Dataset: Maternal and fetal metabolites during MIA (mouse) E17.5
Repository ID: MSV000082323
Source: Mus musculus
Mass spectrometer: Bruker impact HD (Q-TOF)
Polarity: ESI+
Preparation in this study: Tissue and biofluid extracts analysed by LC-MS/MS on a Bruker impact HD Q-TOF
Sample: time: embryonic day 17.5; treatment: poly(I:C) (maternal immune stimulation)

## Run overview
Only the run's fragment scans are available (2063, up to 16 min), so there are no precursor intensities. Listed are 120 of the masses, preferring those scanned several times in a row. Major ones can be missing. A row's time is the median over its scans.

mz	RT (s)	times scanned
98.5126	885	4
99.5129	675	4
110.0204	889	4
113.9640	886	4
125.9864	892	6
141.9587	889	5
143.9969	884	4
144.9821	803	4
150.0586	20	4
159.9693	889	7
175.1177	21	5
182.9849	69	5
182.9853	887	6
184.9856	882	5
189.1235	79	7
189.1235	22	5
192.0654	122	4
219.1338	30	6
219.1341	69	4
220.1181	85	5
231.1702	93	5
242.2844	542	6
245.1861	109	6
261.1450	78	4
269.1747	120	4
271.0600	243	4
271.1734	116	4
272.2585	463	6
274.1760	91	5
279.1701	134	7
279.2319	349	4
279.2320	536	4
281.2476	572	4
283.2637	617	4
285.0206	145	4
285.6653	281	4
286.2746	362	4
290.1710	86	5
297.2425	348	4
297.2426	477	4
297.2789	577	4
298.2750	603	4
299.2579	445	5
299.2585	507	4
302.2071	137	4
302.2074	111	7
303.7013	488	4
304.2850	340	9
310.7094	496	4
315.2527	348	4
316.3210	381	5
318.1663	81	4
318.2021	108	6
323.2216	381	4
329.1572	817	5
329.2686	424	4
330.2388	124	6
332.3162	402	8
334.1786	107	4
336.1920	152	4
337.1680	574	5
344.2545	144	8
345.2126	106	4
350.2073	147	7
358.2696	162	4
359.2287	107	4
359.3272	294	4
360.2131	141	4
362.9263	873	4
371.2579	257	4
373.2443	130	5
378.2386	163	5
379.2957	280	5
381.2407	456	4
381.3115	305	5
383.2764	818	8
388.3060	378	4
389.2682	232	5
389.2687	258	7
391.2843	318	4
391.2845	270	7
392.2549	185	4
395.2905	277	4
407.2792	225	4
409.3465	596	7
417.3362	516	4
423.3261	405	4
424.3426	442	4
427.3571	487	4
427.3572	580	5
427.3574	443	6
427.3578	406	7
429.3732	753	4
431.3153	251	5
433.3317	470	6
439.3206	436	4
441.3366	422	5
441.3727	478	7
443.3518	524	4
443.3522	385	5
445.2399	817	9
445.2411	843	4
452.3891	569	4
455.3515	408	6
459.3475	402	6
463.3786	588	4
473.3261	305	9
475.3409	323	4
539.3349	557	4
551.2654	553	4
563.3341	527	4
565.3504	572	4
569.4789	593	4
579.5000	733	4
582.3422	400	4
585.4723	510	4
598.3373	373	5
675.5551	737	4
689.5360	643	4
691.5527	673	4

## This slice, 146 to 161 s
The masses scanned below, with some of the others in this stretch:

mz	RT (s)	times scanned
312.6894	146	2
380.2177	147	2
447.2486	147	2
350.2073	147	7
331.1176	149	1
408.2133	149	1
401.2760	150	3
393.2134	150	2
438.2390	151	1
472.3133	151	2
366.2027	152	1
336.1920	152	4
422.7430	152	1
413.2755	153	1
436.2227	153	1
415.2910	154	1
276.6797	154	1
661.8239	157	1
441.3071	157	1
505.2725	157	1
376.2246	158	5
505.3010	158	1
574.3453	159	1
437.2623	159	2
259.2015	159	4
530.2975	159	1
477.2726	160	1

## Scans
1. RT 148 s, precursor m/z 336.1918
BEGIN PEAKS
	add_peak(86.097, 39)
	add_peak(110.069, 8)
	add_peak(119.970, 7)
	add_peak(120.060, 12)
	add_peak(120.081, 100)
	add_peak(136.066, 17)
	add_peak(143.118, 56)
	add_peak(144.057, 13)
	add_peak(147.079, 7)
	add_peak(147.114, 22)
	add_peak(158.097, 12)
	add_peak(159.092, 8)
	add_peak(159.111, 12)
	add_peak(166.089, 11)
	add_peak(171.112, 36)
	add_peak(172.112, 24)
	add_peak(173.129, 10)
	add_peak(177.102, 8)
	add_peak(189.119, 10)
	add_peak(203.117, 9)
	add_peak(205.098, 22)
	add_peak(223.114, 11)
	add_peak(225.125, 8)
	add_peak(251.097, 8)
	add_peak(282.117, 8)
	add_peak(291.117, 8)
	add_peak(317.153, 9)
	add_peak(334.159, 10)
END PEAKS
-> Tentative composition C17H26N3O4+.
Structure candidates for C17H25N3O4 [M+H]+, most likely first:
- Gly-Leu-Phe, CC(C)CC(NC(=O)CN)C(=O)NC(Cc1ccccc1)C(=O)O, p=19%
- Leu-Gly-Phe, CC(C)CC(N)C(=O)NCC(=O)NC(Cc1ccccc1)C(=O)O, p=11%
- Phe-Gly-Leu, CC(C)CC(NC(=O)CNC(=O)C(N)Cc1ccccc1)C(=O)O, p=9%
- Ile-Gly-Phe, CCC(C)C(N)C(=O)NCC(=O)NC(Cc1ccccc1)C(=O)O, p=6%
- Phe-Gly-Ile, CCC(C)C(NC(=O)CNC(=O)C(N)Cc1ccccc1)C(=O)O, p=3%
- none of these, p=52%
Peak formulas, by exact mass:
- 225.125 C11H17N2O3+ (loss of C6H9NO)
- 223.114 C16H15O+
- 205.098 C11H13N2O2+ (loss of C6H13NO2)
- 203.117 C12H15N2O+ (loss of C5H11NO3)
- 177.102 C10H13N2O+ (loss of C7H13NO3)
- 173.129 C8H17N2O2+ (loss of C9H9NO2)
- 172.112 C12H14N+ (loss of C5H12N2O4)
- 171.112 C8H15N2O2+ (loss of C9H11NO2)
- 159.092 C10H11N2+ (loss of C7H15NO4)
- 158.097 C11H12N+ (loss of C6H14N2O4)
- 147.114 C6H15N2O2+ (loss of C11H11NO2)
- 144.057 C8H6N3+ (loss of C9H20O4)
- 143.118 C7H15N2O+ (loss of C10H11NO3)
- 120.081 C8H10N+
- 86.097 C5H12N+

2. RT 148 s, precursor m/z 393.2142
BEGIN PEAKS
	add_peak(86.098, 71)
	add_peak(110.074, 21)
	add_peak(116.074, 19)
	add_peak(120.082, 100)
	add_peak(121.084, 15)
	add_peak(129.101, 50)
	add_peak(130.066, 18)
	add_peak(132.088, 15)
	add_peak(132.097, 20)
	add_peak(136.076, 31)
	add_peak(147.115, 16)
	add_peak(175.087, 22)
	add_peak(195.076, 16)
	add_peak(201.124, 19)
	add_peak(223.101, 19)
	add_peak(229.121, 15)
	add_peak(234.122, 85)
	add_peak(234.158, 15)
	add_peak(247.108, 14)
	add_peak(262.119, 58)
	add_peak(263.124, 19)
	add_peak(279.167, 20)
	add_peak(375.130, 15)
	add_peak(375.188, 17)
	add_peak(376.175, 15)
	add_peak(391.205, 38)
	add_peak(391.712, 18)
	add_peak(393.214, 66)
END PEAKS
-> Tentative composition C19H29N4O5+. This spectrum alone may not be enough to confirm it.
Peak formulas, by exact mass:
- 393.214 precursor
- 279.167 C10H23N4O5+ (loss of C9H6)
- 262.119 C13H16N3O3+ (loss of C6H13NO2)
- 247.108 C13H15N2O3+ (loss of C6H14N2O2)
- 234.122 C12H16N3O2+ (loss of C7H13NO3)
- 201.124 C9H17N2O3+ (loss of C10H12N2O2)
- 195.076 C9H11N2O3+ (loss of C10H18N2O2)
- 175.087 C10H11N2O+
- 136.076 C8H10NO+
- 130.066 C9H8N+
- 129.101 C6H13N2O+
- 120.082 C8H10N+

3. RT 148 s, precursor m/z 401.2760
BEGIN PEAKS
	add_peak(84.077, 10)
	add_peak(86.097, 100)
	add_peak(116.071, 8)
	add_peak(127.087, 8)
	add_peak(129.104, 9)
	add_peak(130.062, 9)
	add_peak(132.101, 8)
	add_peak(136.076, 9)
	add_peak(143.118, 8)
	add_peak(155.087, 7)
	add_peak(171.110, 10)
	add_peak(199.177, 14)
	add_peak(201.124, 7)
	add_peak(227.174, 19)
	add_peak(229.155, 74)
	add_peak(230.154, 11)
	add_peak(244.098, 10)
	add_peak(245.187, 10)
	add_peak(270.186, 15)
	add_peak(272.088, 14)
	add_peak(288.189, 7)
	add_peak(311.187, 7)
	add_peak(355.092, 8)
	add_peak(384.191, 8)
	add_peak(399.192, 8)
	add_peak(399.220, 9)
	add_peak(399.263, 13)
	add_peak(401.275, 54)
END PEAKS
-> Likely formula C19H36N4O5 ([M+H]+, ion C19H37N4O5+). This scan alone may not settle the call.
Peak formulas, by exact mass:
- 401.275 precursor
- 311.187 C17H27O5+ (loss of C2H10N4)
- 270.186 C18H24NO+
- 245.187 C12H25N2O3+ (loss of C7H12N2O2)
- 229.155 C11H21N2O3+ (loss of C8H16N2O2)
- 227.174 C12H23N2O2+ (loss of C7H14N2O3)
- 201.124 C9H17N2O3+
- 143.118 C7H15N2O+
- 136.076 C8H10NO+
- 132.101 C6H14NO2+
- 129.104 C6H13N2O+
- 127.087 C6H11N2O+
- 116.071 C5H10NO2+
- 86.097 C5H12N+

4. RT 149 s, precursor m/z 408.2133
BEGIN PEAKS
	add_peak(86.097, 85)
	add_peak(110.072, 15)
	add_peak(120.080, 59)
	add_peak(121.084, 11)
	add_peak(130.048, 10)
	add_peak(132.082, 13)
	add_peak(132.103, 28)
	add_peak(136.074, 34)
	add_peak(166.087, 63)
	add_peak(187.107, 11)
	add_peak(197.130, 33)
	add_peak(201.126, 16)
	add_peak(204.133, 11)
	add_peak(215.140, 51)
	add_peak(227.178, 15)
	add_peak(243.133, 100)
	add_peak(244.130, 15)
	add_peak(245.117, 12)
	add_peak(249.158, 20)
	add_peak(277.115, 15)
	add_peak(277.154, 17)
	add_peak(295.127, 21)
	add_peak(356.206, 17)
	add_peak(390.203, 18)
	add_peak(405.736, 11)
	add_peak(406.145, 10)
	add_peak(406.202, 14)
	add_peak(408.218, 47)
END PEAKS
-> Likely formula C20H29N3O6 ([M+H]+, ion C20H30N3O6+).
Structure candidates for C20H29N3O6 [M+H]+, most likely first:
- Glu-Ile-Phe, CCC(C)C(NC(=O)C(N)CCC(=O)O)C(=O)NC(Cc1ccccc1)C(=O)O, p=7%
- Ile-Glu-Phe, CCC(C)C(N)C(=O)NC(CCC(=O)O)C(=O)NC(Cc1ccccc1)C(=O)O, p=4%
- Leu-Glu-Phe, CC(C)CC(N)C(=O)NC(CCC(=O)O)C(=O)NC(Cc1ccccc1)C(=O)O, p=4%
- CCC(C)C(NC(=O)CCC(N)C(=O)O)C(=O)NC(Cc1ccccc1)C(=O)O, p=3%
- none of these, p=82%
Peak formulas, by exact mass:
- 408.218 precursor
- 390.203 C20H28N3O5+ (loss of H2O)
- 295.127 C14H19N2O5+ (loss of C6H11NO)
- 277.154 C15H21N2O3+ (loss of C5H9NO3)
- 249.158 C14H21N2O2+ (loss of C6H9NO4)
- 245.117 C15H17O3+ (loss of C5H13N3O3)
- 244.130 C10H18N3O4+ (loss of C10H12O2)
- 243.133 C11H19N2O4+ (loss of C9H11NO2)
- 227.178 C17H23+ (loss of C3H7N3O6)
- 215.140 C10H19N2O3+ (loss of C10H11NO3)
- 204.133 C8H18N3O3+
- 197.130 C10H17N2O2+
- 187.107 C8H15N2O3+
- 166.087 C9H12NO2+
- 132.103 C6H14NO2+
- 132.082 C9H10N+
- 120.080 C8H10N+
- 110.072 C5H8N3+
- 86.097 C5H12N+

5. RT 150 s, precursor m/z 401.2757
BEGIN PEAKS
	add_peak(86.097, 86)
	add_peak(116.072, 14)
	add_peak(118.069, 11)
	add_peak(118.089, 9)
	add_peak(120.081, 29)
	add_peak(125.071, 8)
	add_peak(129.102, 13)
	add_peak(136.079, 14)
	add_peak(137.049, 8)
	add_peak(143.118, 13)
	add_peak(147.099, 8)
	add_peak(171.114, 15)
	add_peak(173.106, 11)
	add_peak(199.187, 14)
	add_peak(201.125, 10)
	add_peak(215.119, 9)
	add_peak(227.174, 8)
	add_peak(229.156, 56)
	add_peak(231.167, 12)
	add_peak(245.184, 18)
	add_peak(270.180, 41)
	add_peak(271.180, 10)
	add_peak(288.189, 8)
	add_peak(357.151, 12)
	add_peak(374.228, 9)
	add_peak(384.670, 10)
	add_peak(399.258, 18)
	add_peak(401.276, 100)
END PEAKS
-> Likely formula C19H36N4O5 ([M+H]+, ion C19H37N4O5+). This scan alone may not settle the call.
Peak formulas, by exact mass:
- 401.276 precursor
- 271.180 C17H23N2O+
- 270.180 C13H24N3O3+ (loss of C6H13NO2)
- 229.156 C11H21N2O3+ (loss of C8H16N2O2)
- 215.119 C13H15N2O+
- 171.114 C8H15N2O2+
- 143.118 C7H15N2O+
- 129.102 C6H13N2O+
- 125.071 C6H9N2O+
- 120.081 C8H10N+
- 116.072 C5H10NO2+
- 86.097 C5H12N+

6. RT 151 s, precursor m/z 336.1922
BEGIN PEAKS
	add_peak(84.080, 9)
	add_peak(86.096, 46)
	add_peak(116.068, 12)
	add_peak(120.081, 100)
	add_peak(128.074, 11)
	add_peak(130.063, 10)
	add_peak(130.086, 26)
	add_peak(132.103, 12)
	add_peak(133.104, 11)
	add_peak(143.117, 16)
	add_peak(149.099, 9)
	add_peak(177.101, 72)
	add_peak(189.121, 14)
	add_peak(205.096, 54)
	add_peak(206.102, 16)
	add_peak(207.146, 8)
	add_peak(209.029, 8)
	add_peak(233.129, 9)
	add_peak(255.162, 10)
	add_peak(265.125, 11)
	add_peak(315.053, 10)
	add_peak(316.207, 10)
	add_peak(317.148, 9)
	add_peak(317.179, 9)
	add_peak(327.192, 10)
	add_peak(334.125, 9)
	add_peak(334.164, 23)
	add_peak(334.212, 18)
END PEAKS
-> Likely formula C17H25N3O4 ([M+H]+, ion C17H26N3O4+).
Structure candidates for C17H25N3O4 [M+H]+, most likely first:
- Phe-Gly-Leu, CC(C)CC(NC(=O)CNC(=O)C(N)Cc1ccccc1)C(=O)O, p=19%
- Gly-Phe-Leu, CC(C)CC(NC(=O)C(Cc1ccccc1)NC(=O)CN)C(=O)O, p=10%
- Leu-Gly-Phe, CC(C)CC(N)C(=O)NCC(=O)NC(Cc1ccccc1)C(=O)O, p=8%
- Gly-Leu-Phe, CC(C)CC(NC(=O)CN)C(=O)NC(Cc1ccccc1)C(=O)O, p=7%
- Phe-Gly-Ile, CCC(C)C(NC(=O)CNC(=O)C(N)Cc1ccccc1)C(=O)O, p=4%
- none of these, p=52%
Peak formulas, by exact mass:
- 233.129 C13H17N2O2+ (loss of C4H9NO2)
- 205.096 C11H13N2O2+ (loss of C6H13NO2)
- 177.101 C10H13N2O+ (loss of C7H13NO3)
- 143.117 C7H15N2O+ (loss of C10H11NO3)
- 132.103 C6H14NO2+
- 130.086 C6H12NO2+
- 120.081 C8H10N+
- 86.096 C5H12N+
- 84.080 C5H10N+

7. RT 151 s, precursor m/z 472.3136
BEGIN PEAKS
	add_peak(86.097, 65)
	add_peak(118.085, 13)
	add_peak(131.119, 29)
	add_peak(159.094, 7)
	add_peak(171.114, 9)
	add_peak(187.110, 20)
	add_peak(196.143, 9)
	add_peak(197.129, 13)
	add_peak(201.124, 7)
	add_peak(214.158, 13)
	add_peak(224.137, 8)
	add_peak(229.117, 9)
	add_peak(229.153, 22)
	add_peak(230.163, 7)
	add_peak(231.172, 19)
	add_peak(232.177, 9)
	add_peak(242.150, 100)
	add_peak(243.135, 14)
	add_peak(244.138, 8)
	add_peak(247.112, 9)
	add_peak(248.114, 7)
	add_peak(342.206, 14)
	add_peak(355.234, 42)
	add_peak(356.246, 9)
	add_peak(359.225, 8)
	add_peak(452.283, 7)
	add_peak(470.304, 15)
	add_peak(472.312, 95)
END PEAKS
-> Tentative composition C22H42N5O6+.
Peak formulas, by exact mass:
- 472.312 precursor
- 355.234 C17H31N4O4+ (loss of C5H11NO2)
- 247.112 C18H15O+
- 243.135 C11H19N2O4+
- 242.150 C11H20N3O3+
- 231.172 C11H23N2O3+
- 224.137 C6H18N5O4+
- 214.158 C15H20N+
- 201.124 C9H17N2O3+
- 197.129 C10H17N2O2+
- 171.114 C8H15N2O2+
- 131.119 C6H15N2O+
- 86.097 C5H12N+

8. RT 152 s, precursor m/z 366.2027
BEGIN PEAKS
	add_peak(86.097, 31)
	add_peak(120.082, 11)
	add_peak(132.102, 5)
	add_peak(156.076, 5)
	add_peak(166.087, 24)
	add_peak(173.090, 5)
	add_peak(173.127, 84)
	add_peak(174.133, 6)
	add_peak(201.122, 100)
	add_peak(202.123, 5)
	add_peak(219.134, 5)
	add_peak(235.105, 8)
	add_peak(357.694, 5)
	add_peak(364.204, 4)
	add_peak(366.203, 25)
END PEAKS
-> Likely formula C18H27N3O5 ([M+H]+, ion C18H28N3O5+). Likely class: Polypeptides.
Structure candidates for C18H27N3O5 [M+H]+, most likely first:
- Ser-Leu-Phe, CC(C)CC(NC(=O)C(N)CO)C(=O)NC(Cc1ccccc1)C(=O)O, p=8%
- Ser-Ile-Phe, CCC(C)C(NC(=O)C(N)CO)C(=O)NC(Cc1ccccc1)C(=O)O, p=5%
- none of these, p=87%
Peak formulas, by exact mass:
- 366.203 precursor
- 219.134 C9H19N2O4+ (loss of C9H9NO)
- 201.122 C9H17N2O3+ (loss of C9H11NO2)
- 173.127 C8H17N2O2+ (loss of C10H11NO3)
- 166.087 C9H12NO2+
- 156.076 C6H10N3O2+
- 132.102 C6H14NO2+
- 120.082 C8H10N+
- 86.097 C5H12N+

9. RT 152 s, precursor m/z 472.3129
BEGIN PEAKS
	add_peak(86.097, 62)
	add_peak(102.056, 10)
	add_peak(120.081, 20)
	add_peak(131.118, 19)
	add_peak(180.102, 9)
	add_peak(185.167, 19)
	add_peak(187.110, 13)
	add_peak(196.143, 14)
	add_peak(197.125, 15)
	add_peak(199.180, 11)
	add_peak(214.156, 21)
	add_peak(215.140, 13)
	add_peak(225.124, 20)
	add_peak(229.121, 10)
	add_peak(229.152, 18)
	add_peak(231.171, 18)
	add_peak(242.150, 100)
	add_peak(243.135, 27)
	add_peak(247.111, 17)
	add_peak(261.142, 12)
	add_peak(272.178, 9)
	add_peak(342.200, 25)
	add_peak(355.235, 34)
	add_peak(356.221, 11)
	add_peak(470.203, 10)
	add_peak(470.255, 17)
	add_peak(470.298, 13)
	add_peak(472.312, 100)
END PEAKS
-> Tentative composition C22H42N5O6+.
Peak formulas, by exact mass:
- 472.312 precursor
- 355.235 C17H31N4O4+ (loss of C5H11NO2)
- 342.200 C16H28N3O5+ (loss of C6H14N2O)
- 243.135 C11H19N2O4+
- 242.150 C11H20N3O3+
- 231.171 C11H23N2O3+
- 225.124 C11H17N2O3+
- 215.140 C10H19N2O3+
- 214.156 C10H20N3O2+
- 199.180 C11H23N2O+
- 197.125 C5H17N4O4+
- 196.143 C10H18N3O+
- 180.102 C10H14NO2+
- 131.118 C6H15N2O+
- 120.081 C8H10N+
- 102.056 C4H8NO2+
- 86.097 C5H12N+

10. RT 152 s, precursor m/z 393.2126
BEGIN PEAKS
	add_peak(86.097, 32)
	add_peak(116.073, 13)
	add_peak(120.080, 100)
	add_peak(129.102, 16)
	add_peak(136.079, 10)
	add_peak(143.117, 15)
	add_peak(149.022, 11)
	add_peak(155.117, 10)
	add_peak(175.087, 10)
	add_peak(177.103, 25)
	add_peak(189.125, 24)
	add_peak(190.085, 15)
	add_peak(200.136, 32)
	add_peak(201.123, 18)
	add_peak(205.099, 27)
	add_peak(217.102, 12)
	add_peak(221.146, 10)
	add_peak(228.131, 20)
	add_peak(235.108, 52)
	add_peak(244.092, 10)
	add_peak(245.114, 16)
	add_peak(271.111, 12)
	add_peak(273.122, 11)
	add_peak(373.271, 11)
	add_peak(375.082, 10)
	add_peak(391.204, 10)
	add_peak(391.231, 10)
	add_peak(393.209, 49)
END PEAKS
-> By mass alone: 86.097 C5H12N+.

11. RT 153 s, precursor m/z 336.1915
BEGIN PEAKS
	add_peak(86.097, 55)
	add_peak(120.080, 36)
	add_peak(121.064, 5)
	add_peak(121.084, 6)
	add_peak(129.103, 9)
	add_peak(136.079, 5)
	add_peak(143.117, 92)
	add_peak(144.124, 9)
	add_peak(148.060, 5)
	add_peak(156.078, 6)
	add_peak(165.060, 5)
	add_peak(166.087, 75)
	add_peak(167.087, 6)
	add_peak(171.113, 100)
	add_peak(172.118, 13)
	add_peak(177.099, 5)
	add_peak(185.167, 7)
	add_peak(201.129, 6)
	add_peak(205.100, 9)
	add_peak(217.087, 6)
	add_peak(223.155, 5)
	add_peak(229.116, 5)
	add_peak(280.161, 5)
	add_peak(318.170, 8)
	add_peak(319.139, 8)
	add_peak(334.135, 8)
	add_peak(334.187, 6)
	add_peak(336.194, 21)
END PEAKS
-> Likely formula C17H25N3O4 ([M+H]+, ion C17H26N3O4+).
Structure candidates for C17H25N3O4 [M+H]+, most likely first:
- Gly-Leu-Phe, CC(C)CC(NC(=O)CN)C(=O)NC(Cc1ccccc1)C(=O)O, p=30%
- Gly-Ile-Phe, CCC(C)C(NC(=O)CN)C(=O)NC(Cc1ccccc1)C(=O)O, p=7%
- none of these, p=63%
Peak formulas, by exact mass:
- 336.194 precursor
- 217.087 C13H13O3+ (loss of C4H13N3O)
- 205.100 C16H13+
- 201.129 C14H17O+ (loss of C3H9N3O3)
- 171.113 C8H15N2O2+ (loss of C9H11NO2)
- 167.087 C13H11+
- 166.087 C9H12NO2+ (loss of C8H14N2O2)
- 148.060 C5H10NO4+ (loss of C12H16N2)
- 143.117 C7H15N2O+ (loss of C10H11NO3)
- 129.103 C6H13N2O+
- 121.064 C8H9O+
- 120.080 C8H10N+
- 86.097 C5H12N+

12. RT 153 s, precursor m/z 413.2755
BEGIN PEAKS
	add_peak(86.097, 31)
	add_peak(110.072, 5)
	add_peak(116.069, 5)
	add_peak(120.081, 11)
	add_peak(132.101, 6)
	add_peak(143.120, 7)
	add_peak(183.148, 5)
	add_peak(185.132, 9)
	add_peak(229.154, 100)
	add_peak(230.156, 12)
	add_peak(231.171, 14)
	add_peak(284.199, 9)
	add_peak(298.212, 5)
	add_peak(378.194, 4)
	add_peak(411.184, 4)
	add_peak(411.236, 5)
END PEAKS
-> Likely formula C20H36N4O5 ([M+H]+, ion C20H37N4O5+). Likely class: Polypeptides.
Peak formulas, by exact mass:
- 298.212 C15H28N3O3+ (loss of C5H9NO2)
- 231.171 C11H23N2O3+ (loss of C9H14N2O2)
- 229.154 C11H21N2O3+ (loss of C9H16N2O2)
- 185.132 C14H17+
- 183.148 C10H19N2O+
- 132.101 C6H14NO2+
- 120.081 C8H10N+
- 110.072 C5H8N3+
- 86.097 C5H12N+

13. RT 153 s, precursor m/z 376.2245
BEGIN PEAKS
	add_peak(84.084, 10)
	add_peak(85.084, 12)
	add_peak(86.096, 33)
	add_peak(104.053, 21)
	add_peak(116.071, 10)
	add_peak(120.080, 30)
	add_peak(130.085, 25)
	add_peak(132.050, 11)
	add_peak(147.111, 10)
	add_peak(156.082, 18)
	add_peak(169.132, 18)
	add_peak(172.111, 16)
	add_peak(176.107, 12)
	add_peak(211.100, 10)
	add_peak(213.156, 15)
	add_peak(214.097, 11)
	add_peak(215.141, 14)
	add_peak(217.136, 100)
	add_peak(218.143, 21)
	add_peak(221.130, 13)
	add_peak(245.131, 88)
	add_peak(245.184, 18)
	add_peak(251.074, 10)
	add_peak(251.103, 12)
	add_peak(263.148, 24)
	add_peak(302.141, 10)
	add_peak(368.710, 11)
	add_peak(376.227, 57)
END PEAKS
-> Tentative composition C20H30N3O4+. This spectrum alone may not be enough to confirm it.
Peak formulas, by exact mass:
- 376.227 precursor
- 302.141 C17H20NO4+ (loss of C3H10N2)
- 251.103 C12H15N2O4+ (loss of C8H15N)
- 245.131 C14H17N2O2+ (loss of C6H13NO2)
- 221.130 C12H17N2O2+ (loss of C8H13NO2)
- 215.141 C10H19N2O3+ (loss of C10H11NO)
- 214.097 C12H12N3O+ (loss of C8H18O3)
- 176.107 C11H14NO+
- 130.085 C6H12NO2+
- 120.080 C8H10N+
- 116.071 C5H10NO2+
- 86.096 C5H12N+

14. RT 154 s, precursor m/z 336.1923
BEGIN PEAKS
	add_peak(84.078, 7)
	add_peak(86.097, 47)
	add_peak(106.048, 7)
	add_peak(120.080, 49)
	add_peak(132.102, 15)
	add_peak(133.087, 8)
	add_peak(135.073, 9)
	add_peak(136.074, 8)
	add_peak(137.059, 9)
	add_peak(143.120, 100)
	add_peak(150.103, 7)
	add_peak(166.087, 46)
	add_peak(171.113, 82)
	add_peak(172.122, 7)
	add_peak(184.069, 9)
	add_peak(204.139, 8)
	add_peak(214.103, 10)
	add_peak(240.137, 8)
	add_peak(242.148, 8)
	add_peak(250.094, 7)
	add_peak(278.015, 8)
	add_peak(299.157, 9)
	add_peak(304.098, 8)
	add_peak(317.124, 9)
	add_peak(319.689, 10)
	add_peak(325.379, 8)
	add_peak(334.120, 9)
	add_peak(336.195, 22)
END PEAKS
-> Likely formula C17H25N3O4 ([M+H]+, ion C17H26N3O4+).
Structure candidates for C17H25N3O4 [M+H]+, most likely first:
- Gly-Leu-Phe, CC(C)CC(NC(=O)CN)C(=O)NC(Cc1ccccc1)C(=O)O, p=11%
- Leu-Gly-Phe, CC(C)CC(N)C(=O)NCC(=O)NC(Cc1ccccc1)C(=O)O, p=5%
- Val-Ala-Phe, CC(NC(=O)C(N)C(C)C)C(=O)NC(Cc1ccccc1)C(=O)O, p=4%
- none of these, p=80%
Peak formulas, by exact mass:
- 336.195 precursor
- 242.148 C11H20N3O3+ (loss of C6H6O)
- 240.137 C16H18NO+
- 204.139 C13H18NO+ (loss of C4H8N2O3)
- 171.113 C8H15N2O2+ (loss of C9H11NO2)
- 166.087 C9H12NO2+ (loss of C8H14N2O2)
- 150.103 C8H12N3+ (loss of C9H14O4)
- 137.059 C8H9O2+ (loss of C9H17N3O2)
- 132.102 C6H14NO2+
- 120.080 C8H10N+
- 86.097 C5H12N+

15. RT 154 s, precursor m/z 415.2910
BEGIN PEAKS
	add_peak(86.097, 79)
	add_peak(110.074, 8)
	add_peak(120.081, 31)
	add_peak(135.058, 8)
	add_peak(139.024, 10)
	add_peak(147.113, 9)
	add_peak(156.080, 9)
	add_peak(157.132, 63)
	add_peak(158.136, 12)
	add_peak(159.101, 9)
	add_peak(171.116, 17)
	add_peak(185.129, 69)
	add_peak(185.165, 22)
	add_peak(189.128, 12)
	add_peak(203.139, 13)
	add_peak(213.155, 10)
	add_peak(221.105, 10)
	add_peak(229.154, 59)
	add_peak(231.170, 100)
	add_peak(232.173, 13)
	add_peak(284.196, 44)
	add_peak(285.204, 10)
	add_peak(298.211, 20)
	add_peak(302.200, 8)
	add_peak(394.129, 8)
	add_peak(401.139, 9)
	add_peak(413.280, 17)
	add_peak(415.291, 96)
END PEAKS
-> Likely formula C20H38N4O5 ([M+H]+, ion C20H39N4O5+). Likely class: Polypeptides.
Peak formulas, by exact mass:
- 415.291 precursor
- 298.211 C15H28N3O3+ (loss of C5H11NO2)
- 284.196 C14H26N3O3+ (loss of C6H13NO2)
- 231.170 C11H23N2O3+ (loss of C9H16N2O2)
- 229.154 C11H21N2O3+ (loss of C9H18N2O2)
- 203.139 C9H19N2O3+
- 189.128 C13H17O+
- 185.165 C10H21N2O+
- 185.129 C9H17N2O2+
- 171.116 C13H15+
- 159.101 C8H15O3+
- 156.080 C11H10N+
- 147.113 C6H15N2O2+
- 139.024 C4H3N4O2+
- 120.081 C8H10N+
- 86.097 C5H12N+

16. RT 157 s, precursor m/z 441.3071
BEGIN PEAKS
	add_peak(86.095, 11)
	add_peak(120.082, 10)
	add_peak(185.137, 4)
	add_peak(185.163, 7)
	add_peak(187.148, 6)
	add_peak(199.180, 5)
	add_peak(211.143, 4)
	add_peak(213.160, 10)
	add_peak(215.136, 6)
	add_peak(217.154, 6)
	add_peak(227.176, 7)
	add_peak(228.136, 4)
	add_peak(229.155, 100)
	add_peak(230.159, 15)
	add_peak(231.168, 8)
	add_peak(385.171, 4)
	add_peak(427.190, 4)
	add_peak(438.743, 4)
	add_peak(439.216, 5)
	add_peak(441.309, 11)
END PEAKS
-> Likely formula C22H40N4O5 ([M+H]+, ion C22H41N4O5+).
Peak formulas, by exact mass:
- 441.309 precursor
- 229.155 C11H21N2O3+
- 227.176 C12H23N2O2+
- 217.154 C10H21N2O3+
- 213.160 C11H21N2O2+
- 211.143 C11H19N2O2+
- 199.180 C11H23N2O+
- 187.148 C14H19+

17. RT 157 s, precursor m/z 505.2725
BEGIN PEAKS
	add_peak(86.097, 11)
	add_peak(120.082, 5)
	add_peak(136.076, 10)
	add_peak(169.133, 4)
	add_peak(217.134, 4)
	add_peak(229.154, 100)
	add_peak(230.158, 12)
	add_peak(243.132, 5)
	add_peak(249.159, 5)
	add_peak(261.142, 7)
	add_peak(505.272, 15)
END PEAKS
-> By mass alone: 120.082 C8H10N+, 86.097 C5H12N+.

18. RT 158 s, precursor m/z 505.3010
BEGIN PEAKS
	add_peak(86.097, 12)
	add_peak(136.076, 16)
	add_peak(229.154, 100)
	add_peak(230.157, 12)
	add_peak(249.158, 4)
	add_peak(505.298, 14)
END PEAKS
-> [M+H]+ of C26H40N4O6; a weak lead is CCC(C)C(NC(=O)C1CCCN1C(=O)C(NC(=O)C(N)Cc1ccc(O)cc1)C(C)CC)C(=O)O or something close to it.
Structure candidates for C26H40N4O6 [M+H]+, most likely first:
- CCC(C)C(NC(=O)C1CCCN1C(=O)C(NC(=O)C(N)Cc1ccc(O)cc1)C(C)CC)C(=O)O, p=38%
- CCC(C)C(NC(=O)C1CCCN1C(=O)C(CC(C)C)NC(=O)C(N)Cc1ccc(O)cc1)C(=O)O (in silico), p=3%
- CCC(C)C(NC(=O)C(N)Cc1ccc(O)cc1)C(=O)N1CCCC1C(=O)NC(CC(C)C)C(=O)O (in silico), p=3%
- none of these, p=56%
Peak formulas, by exact mass:
- 505.298 precursor
- 249.158 C14H21N2O2+
- 229.154 C11H21N2O3+
- 136.076 C8H10NO+
- 86.097 C5H12N+

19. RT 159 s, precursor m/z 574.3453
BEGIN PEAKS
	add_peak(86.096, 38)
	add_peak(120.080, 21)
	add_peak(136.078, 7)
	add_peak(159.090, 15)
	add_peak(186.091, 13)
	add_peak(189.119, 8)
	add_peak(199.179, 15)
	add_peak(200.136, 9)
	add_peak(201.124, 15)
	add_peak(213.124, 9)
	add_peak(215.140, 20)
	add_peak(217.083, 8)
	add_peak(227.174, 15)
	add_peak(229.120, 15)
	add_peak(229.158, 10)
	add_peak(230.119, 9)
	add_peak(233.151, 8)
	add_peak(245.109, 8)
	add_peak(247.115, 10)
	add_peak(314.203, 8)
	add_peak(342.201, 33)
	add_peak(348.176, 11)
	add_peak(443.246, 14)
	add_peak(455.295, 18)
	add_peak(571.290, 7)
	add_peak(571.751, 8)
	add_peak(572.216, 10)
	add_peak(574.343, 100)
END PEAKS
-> Tentative composition C26H48N5O9+.
Structure candidates for C26H47N5O9 [M+H]+, most likely first:
- CC(C)CC(N)C(=O)NC(CCC(=O)O)C(=O)NC(CO)C(=O)NC(CC(C)C)C(=O)NC(CC(C)C)C(=O)O, p=7%
- CCC(C)C(NC(=O)C(CC(C)C)NC(=O)C(N)CC(=O)O)C(=O)NC(CC(=O)O)C(=O)NC(CO)CC(C)C, p=7%
- CCC(C)C(NC(=O)C(N)CC(C)C)C(=O)NC(CC(=O)O)C(=O)NC(C(=O)NC(C(=O)O)C(C)O)C(C)CC (in silico), p=4%
- CCC(C)C(N)C(=O)NC(C(=O)NC(CC(=O)O)C(=O)NC(C(=O)NC(CC(C)C)C(=O)O)C(C)O)C(C)CC (in silico), p=3%
- none of these, p=79%
Peak formulas, by exact mass:
- 574.343 precursor
- 455.295 C20H43N2O9+ (loss of C6H5N3)
- 348.176 C14H26N3O7+
- 314.203 C10H28N5O6+
- 233.151 C10H21N2O4+
- 230.119 C14H16NO2+
- 229.158 C16H21O+
- 229.120 C10H17N2O4+
- 217.083 C8H13N2O5+
- 215.140 C10H19N2O3+
- 213.124 C10H17N2O3+
- 201.124 C9H17N2O3+
- 186.091 C12H12NO+
- 120.080 C8H10N+
- 86.096 C5H12N+

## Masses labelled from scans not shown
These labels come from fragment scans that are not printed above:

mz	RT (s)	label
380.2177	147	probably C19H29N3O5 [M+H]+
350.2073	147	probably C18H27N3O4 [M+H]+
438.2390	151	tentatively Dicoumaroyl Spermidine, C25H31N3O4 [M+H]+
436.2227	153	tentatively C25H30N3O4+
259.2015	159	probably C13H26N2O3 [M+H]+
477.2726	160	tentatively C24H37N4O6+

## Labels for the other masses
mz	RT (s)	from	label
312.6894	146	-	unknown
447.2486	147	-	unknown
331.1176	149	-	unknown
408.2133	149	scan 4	probably C20H29N3O6 [M+H]+
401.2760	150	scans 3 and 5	probably C19H36N4O5 [M+H]+
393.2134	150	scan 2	tentatively C19H29N4O5+
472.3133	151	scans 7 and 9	tentatively C22H42N5O6+
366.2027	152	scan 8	probably C18H27N3O5 [M+H]+
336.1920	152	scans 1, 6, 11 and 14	probably C17H25N3O4 [M+H]+
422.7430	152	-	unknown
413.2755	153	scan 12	probably C20H36N4O5 [M+H]+
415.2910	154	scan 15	probably C20H38N4O5 [M+H]+
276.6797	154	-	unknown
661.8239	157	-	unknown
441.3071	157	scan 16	probably C22H40N4O5 [M+H]+
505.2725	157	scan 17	unknown
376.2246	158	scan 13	tentatively C20H30N3O4+
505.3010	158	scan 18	tentatively CCC(C)C(NC(=O)C1CCCN1C(=O)C(NC(=O)C(N)Cc1ccc(O)cc1)C(C)CC)C(=O)O or an isomer, C26H40N4O6 [M+H]+
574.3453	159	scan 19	tentatively C26H48N5O9+
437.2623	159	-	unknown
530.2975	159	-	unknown